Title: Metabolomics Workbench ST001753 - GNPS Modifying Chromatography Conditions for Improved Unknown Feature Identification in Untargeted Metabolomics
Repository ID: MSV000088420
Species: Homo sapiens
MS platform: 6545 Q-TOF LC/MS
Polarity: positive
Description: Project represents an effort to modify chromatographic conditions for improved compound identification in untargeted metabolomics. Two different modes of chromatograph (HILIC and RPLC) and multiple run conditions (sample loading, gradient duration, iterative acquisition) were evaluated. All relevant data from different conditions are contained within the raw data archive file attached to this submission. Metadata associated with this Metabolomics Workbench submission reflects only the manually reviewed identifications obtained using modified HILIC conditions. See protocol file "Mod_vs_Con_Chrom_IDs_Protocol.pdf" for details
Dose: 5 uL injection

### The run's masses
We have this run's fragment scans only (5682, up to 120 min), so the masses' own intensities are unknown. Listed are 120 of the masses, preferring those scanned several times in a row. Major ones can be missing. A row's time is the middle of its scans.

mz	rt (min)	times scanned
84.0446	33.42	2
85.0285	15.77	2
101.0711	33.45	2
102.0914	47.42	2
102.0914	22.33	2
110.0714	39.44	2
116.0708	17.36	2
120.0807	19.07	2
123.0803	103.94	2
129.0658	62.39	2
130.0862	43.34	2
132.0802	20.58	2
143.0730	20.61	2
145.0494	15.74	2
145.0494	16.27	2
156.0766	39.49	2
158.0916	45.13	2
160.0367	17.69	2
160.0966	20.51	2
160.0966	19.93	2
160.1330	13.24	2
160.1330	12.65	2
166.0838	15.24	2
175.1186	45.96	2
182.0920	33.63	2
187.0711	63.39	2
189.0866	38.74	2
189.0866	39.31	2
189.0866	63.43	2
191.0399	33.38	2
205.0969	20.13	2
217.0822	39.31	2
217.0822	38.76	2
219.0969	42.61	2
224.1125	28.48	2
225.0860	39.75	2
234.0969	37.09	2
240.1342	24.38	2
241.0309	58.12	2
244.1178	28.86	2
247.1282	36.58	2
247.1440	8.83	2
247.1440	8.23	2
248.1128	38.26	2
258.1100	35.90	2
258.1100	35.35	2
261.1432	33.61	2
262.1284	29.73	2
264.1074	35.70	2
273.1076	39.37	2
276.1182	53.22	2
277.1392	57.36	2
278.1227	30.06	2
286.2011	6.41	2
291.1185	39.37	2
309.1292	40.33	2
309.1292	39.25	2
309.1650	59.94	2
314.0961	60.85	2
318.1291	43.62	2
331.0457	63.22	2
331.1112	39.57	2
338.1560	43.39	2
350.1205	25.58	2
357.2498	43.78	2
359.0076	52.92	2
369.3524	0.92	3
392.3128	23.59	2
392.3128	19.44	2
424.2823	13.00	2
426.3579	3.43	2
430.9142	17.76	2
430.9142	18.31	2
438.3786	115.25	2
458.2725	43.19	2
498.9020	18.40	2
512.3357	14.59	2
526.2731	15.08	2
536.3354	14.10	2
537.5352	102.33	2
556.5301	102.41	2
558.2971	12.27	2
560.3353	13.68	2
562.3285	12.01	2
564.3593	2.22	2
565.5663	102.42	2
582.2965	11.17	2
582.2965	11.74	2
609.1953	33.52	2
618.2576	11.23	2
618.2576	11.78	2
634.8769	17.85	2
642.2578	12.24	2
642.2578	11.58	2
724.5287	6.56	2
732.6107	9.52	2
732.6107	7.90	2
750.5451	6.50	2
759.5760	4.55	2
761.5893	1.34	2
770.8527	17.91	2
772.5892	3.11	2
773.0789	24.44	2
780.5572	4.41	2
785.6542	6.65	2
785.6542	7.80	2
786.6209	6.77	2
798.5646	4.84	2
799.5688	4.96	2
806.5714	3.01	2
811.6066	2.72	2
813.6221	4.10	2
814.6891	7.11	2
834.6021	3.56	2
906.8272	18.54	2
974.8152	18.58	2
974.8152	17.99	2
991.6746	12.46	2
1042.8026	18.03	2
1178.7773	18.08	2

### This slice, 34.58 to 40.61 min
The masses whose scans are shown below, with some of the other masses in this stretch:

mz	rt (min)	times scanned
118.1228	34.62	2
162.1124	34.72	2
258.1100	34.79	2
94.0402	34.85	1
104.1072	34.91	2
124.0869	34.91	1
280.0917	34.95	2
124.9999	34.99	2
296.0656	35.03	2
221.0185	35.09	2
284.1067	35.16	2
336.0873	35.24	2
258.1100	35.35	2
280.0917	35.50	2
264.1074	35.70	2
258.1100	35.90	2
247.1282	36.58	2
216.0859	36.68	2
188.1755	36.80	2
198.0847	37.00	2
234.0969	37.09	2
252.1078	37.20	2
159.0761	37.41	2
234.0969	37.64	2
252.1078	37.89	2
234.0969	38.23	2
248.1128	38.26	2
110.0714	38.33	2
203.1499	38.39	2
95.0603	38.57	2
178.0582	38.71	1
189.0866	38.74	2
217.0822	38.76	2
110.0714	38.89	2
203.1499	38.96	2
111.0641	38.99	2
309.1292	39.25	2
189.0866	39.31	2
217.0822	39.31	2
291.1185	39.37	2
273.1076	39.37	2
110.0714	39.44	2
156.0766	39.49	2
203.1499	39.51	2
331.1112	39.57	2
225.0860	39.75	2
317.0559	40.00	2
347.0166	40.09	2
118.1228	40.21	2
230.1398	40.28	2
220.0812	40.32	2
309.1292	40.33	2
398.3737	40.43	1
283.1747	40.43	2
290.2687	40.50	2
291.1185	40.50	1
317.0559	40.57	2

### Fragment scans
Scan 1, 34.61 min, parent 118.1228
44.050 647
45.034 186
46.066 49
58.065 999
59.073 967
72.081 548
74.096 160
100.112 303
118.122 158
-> [M+H]+ of C6H15NO. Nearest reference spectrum N,N-Diethylethanolamine, CCN(CC)CCO; the fit is partial, so an isomer is as likely. Belongs to Organonitrogen compounds.
Fragment ions: m/z 118.122 C6H16NO+ (precursor); m/z 100.112 C6H14N+ (H2O lost); m/z 74.096 C4H12N+ (C2H4O lost); m/z 72.081 C4H10N+ (C2H6O lost); m/z 58.065 C3H8N+ (C3H8O lost); m/z 46.066 C2H8N+ (C4H8O lost); m/z 45.034 C2H5O+ (C4H11N lost); m/z 44.050 C2H6N+ (C4H10O lost)

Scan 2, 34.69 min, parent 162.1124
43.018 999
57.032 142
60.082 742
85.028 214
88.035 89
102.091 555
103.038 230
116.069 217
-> Carnitine, C7H15NO3, [M+H]+, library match (level 2). SMILES C[N+](C)(C)CC(O)CC(=O)[O-]. Belongs to Organic nitrogen compounds > Organonitrogen compounds.
Fragment ions: m/z 103.038 C4H7O3+ (C3H9N lost); m/z 102.091 C5H12NO+ (C2H4O2 lost); m/z 85.028 C4H5O2+ acylcarnitine marker; m/z 60.082 C3H10N+ protonated trimethylamine; m/z 43.018 C2H3O+

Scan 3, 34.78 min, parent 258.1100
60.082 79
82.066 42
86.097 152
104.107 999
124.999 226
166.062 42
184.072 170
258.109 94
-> Neutral formula C8H20NO6P ([M+H]+); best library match Glycero-3-phosphocholine, SMILES C[N+](C)(C)CCOP(=O)([O-])OCC(O)CO. Class: Glycerophospholipids.
Fragment ions: m/z 258.109 C8H21NO6P+ (precursor); m/z 184.072 C5H15NO4P+ (C3H6O2 lost); m/z 166.062 C5H13NO3P+ (C3H8O3 lost); m/z 124.999 C2H6O4P+; m/z 104.107 C5H14NO+; m/z 86.097 C5H12N+; m/z 60.082 C3H10N+

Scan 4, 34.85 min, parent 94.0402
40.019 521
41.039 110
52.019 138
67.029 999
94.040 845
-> Ion C4H4N3+, likely [M+H]+ of C4H3N3; structure open. Confidence 0.99.
Fragment ions: m/z 94.040 C4H4N3+ (precursor); m/z 67.029 C3H3N2+ (HCN lost); m/z 40.019 C2H2N+ (C2H2N2 lost)
Candidates for C4H3N3 [M+H]+, with the chance of each: 0.08 1H-imidazole-5-carbonitrile, N#Cc1cnc[nH]1; 0.07 2-(aminomethylidene)propanedinitrile, N#CC(C#N)=CN; 0.85 other

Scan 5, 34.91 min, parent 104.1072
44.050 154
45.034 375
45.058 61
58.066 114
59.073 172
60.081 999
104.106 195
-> Choline, C5H14NO, [M]+, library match (level 2). SMILES C[N+](C)(C)CCO. Belongs to Organic nitrogen compounds / Organonitrogen compounds.
Fragment ions: m/z 104.106 C5H14NO+ (precursor); m/z 60.081 C3H10N+ protonated trimethylamine; m/z 58.066 C3H8N+ dimethyliminium; m/z 45.034 C2H5O+ (C3H9N lost); m/z 44.050 C2H6N+ (C3H8O lost)

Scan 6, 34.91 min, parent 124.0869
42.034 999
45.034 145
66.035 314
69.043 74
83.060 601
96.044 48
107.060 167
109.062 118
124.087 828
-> Composition C6H10N3+; not identified further. Confidence 1.00.
Fragment ions: m/z 124.087 C6H10N3+ (precursor); m/z 109.062 C5H7N3+•; m/z 107.060 C6H7N2+ (NH3 lost); m/z 83.060 C4H7N2+ (C2H3N lost); m/z 66.035 C4H4N+ (C2H6N2 lost); m/z 42.034 C2H4N+ (C4H6N2 lost)

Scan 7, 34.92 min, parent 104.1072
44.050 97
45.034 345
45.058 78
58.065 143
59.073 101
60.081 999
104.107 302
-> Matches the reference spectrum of Choline. Formula C5H14NO, ion [M]+, structure C[N+](C)(C)CCO. Class: Organic nitrogen compounds / Organonitrogen compounds.
Fragment ions: m/z 104.107 C5H14NO+ (precursor); m/z 60.081 C3H10N+ protonated trimethylamine; m/z 58.065 C3H8N+ dimethyliminium; m/z 45.034 C2H5O+ (C3H9N lost); m/z 44.050 C2H6N+ (C3H8O lost)

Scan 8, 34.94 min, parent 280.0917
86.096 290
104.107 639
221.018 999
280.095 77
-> [M+Na]+, C8H20NO6P, C[N+](C)(C)CCOP(=O)([O-])OCC(O)CO, Glycero-3-phosphocholine [level 2]. (Lipids and lipid-like molecules / Glycerophospholipids).
Fragment ions: m/z 280.095 C8H20NNaO6P+ (precursor); m/z 221.018 C5H11NaO6P+ from *CCOP(=O)([O-])OCC(O)CO; m/z 104.107 C5H14NO+ choline; m/z 86.096 C5H12N+

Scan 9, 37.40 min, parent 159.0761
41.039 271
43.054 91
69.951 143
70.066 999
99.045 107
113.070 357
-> Ion C6H11N2O3+, likely [M+H]+ of C6H10N2O3; structure open. Confidence 0.95. Likely class: Carboxylic acids and derivatives.
Fragment ions: m/z 113.070 C5H9N2O+ (CH2O2 lost); m/z 70.066 C4H8N+ (C2H3NO3 lost); m/z 43.054 C3H7+; m/z 41.039 C3H5+
Candidates for C6H10N2O3 [M+H]+, with the chance of each: 0.06 6-methyl-2-oxo-1,3-diazinane-4-carboxylic acid, CC1CC(C(=O)O)NC(=O)N1; 0.04 2-oxo-1,3-diazepane-4-carboxylic acid, O=C1NCCCC(C(=O)O)N1; 0.90 other

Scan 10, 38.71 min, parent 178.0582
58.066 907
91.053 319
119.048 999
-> Ion formula probably C6H9N3NaO2+. This ion alone may not settle the call.

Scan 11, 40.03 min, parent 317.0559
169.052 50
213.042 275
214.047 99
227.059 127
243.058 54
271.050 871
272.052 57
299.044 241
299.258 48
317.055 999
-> Mass differences fit H2O to 299.044, CH2O2 to 271.050. Tentative formulas, best first: C13H14N2NaO4S+, score 0.08. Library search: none.

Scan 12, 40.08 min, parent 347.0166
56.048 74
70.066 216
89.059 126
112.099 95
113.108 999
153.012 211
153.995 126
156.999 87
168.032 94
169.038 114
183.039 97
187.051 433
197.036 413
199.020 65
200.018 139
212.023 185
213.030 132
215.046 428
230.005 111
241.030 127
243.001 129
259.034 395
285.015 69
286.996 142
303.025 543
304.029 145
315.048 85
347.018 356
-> Mass differences fit CO2 to 303.025, C2H4O2 to 286.996. Small ions: 113.108 C6H13N2+, 89.059 C4H9O2+, 56.048 C3H6N+. No confident formula. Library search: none.

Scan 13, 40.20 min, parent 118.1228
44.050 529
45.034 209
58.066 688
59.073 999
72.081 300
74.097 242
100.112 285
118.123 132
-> Likely N,N-Diethylethanolamine, CCN(CC)CCO (C6H15NO, [M+H]+). Confidence 0.80. Likely class: Organonitrogen compounds.
Fragment ions: m/z 118.123 C6H16NO+ (precursor); m/z 100.112 C6H14N+ (H2O lost); m/z 74.097 C4H12N+ (C2H4O lost); m/z 72.081 C4H10N+ (C2H6O lost); m/z 58.066 C3H8N+ (C3H8O lost); m/z 45.034 C2H5O+ (C4H11N lost); m/z 44.050 C2H6N+ (C4H10O lost)
Candidates for C6H15NO [M+H]+, with the chance of each: 0.80 N,N-Diethylethanolamine, CCN(CC)CCO; 0.20 other

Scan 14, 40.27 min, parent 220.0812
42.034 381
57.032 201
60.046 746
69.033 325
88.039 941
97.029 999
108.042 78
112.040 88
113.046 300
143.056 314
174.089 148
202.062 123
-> Ion formula probably C8H14NO6+. Confidence 0.78.
Fragment ions: m/z 112.040 C5H6NO2+; m/z 97.029 C5H5O2+; m/z 88.039 C3H6NO2+; m/z 69.033 C4H5O+; m/z 42.034 C2H4N+
Candidates for C8H15NO7 [M+H-H2O]+, with the chance of each: 0.05 N-(1-deoxy-fructopyranos-1-yl)glycine betaine, O=C(O)CNCC1(O)OCC(O)C(O)C1O; 0.05 N-(1-Deoxy-1-fructosyl)glycine, O=C(O)CNCC1(O)OC(CO)C(O)C1O; 0.90 other

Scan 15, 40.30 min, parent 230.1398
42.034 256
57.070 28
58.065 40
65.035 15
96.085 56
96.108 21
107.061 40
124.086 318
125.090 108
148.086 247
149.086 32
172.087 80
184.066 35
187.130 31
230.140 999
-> Composition C12H16N5+; not identified further. Confidence 0.92. Likely class: Diazines. A better scan would help confirm this.
Fragment ions: m/z 230.140 C12H16N5+ (precursor); m/z 172.087 C10H10N3+ (C2H6N2 lost); m/z 148.086 C8H10N3+ (C4H6N2 lost); m/z 58.065 C3H8N+; m/z 57.070 C4H9+; m/z 42.034 C2H4N+

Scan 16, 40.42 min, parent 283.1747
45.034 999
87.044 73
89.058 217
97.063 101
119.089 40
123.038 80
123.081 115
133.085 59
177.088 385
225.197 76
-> Likely Hexaethylene glycol, OCCOCCOCCOCCOCCOCCO (C12H26O7, [M+H]+). Confidence 0.75. Likely class: Organooxygen compounds. A better scan would help confirm this.
Fragment ions: m/z 133.085 C6H13O3+ from *CCOCCOCCO; m/z 123.081 C8H11O+; m/z 87.044 C4H7O2+; m/z 45.034 C2H5O+
Candidates for C12H26O7 [M+H]+, with the chance of each: 0.75 Hexaethylene glycol, OCCOCCOCCOCCOCCOCCO; 0.25 other

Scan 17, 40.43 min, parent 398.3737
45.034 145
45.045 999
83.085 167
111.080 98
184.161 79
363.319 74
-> Small ions: 83.085 C6H11+, 45.034 C2H5O+. Tentative formulas, best first: C23H48N3O2+, score 0.47. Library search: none.

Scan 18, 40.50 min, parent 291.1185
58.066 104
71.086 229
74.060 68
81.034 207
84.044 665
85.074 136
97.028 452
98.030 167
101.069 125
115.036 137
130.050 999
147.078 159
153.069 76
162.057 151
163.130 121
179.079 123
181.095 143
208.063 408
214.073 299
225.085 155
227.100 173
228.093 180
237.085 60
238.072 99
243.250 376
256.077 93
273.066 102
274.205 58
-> Ion formula probably C11H19N2O7+. Confidence 0.53. Likely class: Carboxylic acids and derivatives.
Fragment ions: m/z 238.072 C11H12NO5+ (2 H2O + NH3 lost); m/z 130.050 C5H8NO3+; m/z 97.028 C5H5O2+; m/z 84.044 C4H6NO+; m/z 81.034 C5H5O+; m/z 74.060 C3H8NO+; m/z 71.086 C5H11+; m/z 58.066 C3H8N+

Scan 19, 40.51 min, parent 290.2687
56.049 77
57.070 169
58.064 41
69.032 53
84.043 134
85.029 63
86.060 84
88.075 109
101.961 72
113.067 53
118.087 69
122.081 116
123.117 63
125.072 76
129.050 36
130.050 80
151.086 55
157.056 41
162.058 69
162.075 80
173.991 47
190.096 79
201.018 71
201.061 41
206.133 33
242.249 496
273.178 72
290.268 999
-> Ion formula probably C16H36NO3+. Confidence 0.66.
Fragment ions: m/z 290.268 C16H36NO3+ (precursor); m/z 242.249 C15H32NO+ (CH4O2 lost); m/z 123.117 C9H15+; m/z 122.081 C4H12NO3+; m/z 118.087 C5H12NO2+; m/z 88.075 C4H10NO+; m/z 86.060 C4H8NO+; m/z 85.029 C4H5O2+; m/z 57.070 C4H9+; m/z 56.049 C3H6N+
Candidates, with the chance of each: 0.12 16-hydroxypalmitic acid, O=C(O)CCCCCCCCCCCCCCCO as [M+NH4]+; 0.05 N,N-bis(2-hydroxyethyl)dodecan-1-amine oxide, CCCCCCCCCCCC[N+]([O-])(CCO)CCO as [M+H]+; 0.03 hydroxyhexadecanoate, CCCCCCCCCCCCCCC(O)C(=O)O as [M+NH4]+; 0.80 other

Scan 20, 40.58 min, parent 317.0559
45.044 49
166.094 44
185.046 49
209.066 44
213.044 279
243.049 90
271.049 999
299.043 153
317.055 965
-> Mass differences fit CH2O2 to 271.049. Tentative formulas, best first: C10H13N4O6S+, score 0.25. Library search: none.

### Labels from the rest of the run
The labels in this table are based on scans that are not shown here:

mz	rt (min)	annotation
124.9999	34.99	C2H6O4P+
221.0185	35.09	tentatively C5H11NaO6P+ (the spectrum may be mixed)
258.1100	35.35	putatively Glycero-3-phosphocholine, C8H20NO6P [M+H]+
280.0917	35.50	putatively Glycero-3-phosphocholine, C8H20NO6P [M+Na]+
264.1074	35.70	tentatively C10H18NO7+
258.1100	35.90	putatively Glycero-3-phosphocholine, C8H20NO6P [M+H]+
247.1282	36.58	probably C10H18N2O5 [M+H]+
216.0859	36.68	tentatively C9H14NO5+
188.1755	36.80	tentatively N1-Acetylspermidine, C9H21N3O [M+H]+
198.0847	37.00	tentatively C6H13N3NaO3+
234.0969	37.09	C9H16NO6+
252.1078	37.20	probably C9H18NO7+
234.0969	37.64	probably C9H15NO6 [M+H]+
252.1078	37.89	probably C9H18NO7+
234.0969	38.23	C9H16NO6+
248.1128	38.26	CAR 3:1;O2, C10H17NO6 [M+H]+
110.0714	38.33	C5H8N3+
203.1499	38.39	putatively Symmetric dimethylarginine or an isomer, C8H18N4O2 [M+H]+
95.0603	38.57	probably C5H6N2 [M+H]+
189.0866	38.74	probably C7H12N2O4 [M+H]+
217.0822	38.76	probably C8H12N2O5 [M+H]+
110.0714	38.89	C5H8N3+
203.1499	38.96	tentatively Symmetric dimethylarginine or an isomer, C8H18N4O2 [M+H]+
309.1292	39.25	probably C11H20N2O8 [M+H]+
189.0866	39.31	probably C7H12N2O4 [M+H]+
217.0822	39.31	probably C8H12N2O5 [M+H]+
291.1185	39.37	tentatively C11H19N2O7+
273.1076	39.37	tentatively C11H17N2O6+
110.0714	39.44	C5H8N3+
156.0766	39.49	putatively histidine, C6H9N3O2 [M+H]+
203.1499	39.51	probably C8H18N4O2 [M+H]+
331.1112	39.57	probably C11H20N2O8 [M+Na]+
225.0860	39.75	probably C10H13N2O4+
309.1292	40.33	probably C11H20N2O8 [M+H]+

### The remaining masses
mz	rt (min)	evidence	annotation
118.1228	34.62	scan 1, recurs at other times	tentatively N,N-Diethylethanolamine or an isomer, C6H15NO [M+H]+, usually a lab contaminant (perhaps background, or a peak's tail)
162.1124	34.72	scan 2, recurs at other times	putatively Carnitine, C7H15NO3 [M+H]+ (perhaps background, or a peak's tail)
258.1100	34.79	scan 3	putatively Glycero-3-phosphocholine, C8H20NO6P [M+H]+
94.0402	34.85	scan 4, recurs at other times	probably C4H3N3 [M+H]+ (perhaps background, or a peak's tail)
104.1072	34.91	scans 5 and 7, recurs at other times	putatively Choline, C5H14NO [M]+ (perhaps background, or a peak's tail)
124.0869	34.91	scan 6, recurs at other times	C6H10N3+ (perhaps background, or a peak's tail)
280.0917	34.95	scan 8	putatively Glycero-3-phosphocholine, C8H20NO6P [M+Na]+
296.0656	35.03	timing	probably [M+K]+ of the molecule that gives 280.0917 (putatively Glycero-3-phosphocholine)
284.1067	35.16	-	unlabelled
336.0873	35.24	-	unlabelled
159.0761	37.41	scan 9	probably C6H10N2O3 [M+H]+
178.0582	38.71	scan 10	tentatively C6H9N3NaO2+
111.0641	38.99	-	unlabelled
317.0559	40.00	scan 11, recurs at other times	unlabelled (perhaps background, or a peak's tail)
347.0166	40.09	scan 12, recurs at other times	unlabelled (perhaps background, or a peak's tail)
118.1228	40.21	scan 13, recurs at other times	likely N,N-Diethylethanolamine, C6H15NO [M+H]+, usually a lab contaminant (perhaps background, or a peak's tail)
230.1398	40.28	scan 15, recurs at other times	probably C12H16N5+ (perhaps background, or a peak's tail)
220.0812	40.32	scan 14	tentatively C8H14NO6+
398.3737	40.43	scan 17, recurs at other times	unlabelled (perhaps background, or a peak's tail)
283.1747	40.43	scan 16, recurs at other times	likely Hexaethylene glycol, C12H26O7 [M+H]+, usually a lab contaminant (perhaps background, or a peak's tail)
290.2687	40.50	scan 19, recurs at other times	tentatively C16H36NO3+ (perhaps background, or a peak's tail)
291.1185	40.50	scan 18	tentatively C11H19N2O7+
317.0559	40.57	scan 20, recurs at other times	unlabelled (perhaps background, or a peak's tail)

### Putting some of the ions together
- At 34.95 min, 2 masses probably come from one molecule, putatively Glycero-3-phosphocholine (C8H20NO6P): 280.0917 [M+Na]+ and 296.0656 [M+K]+.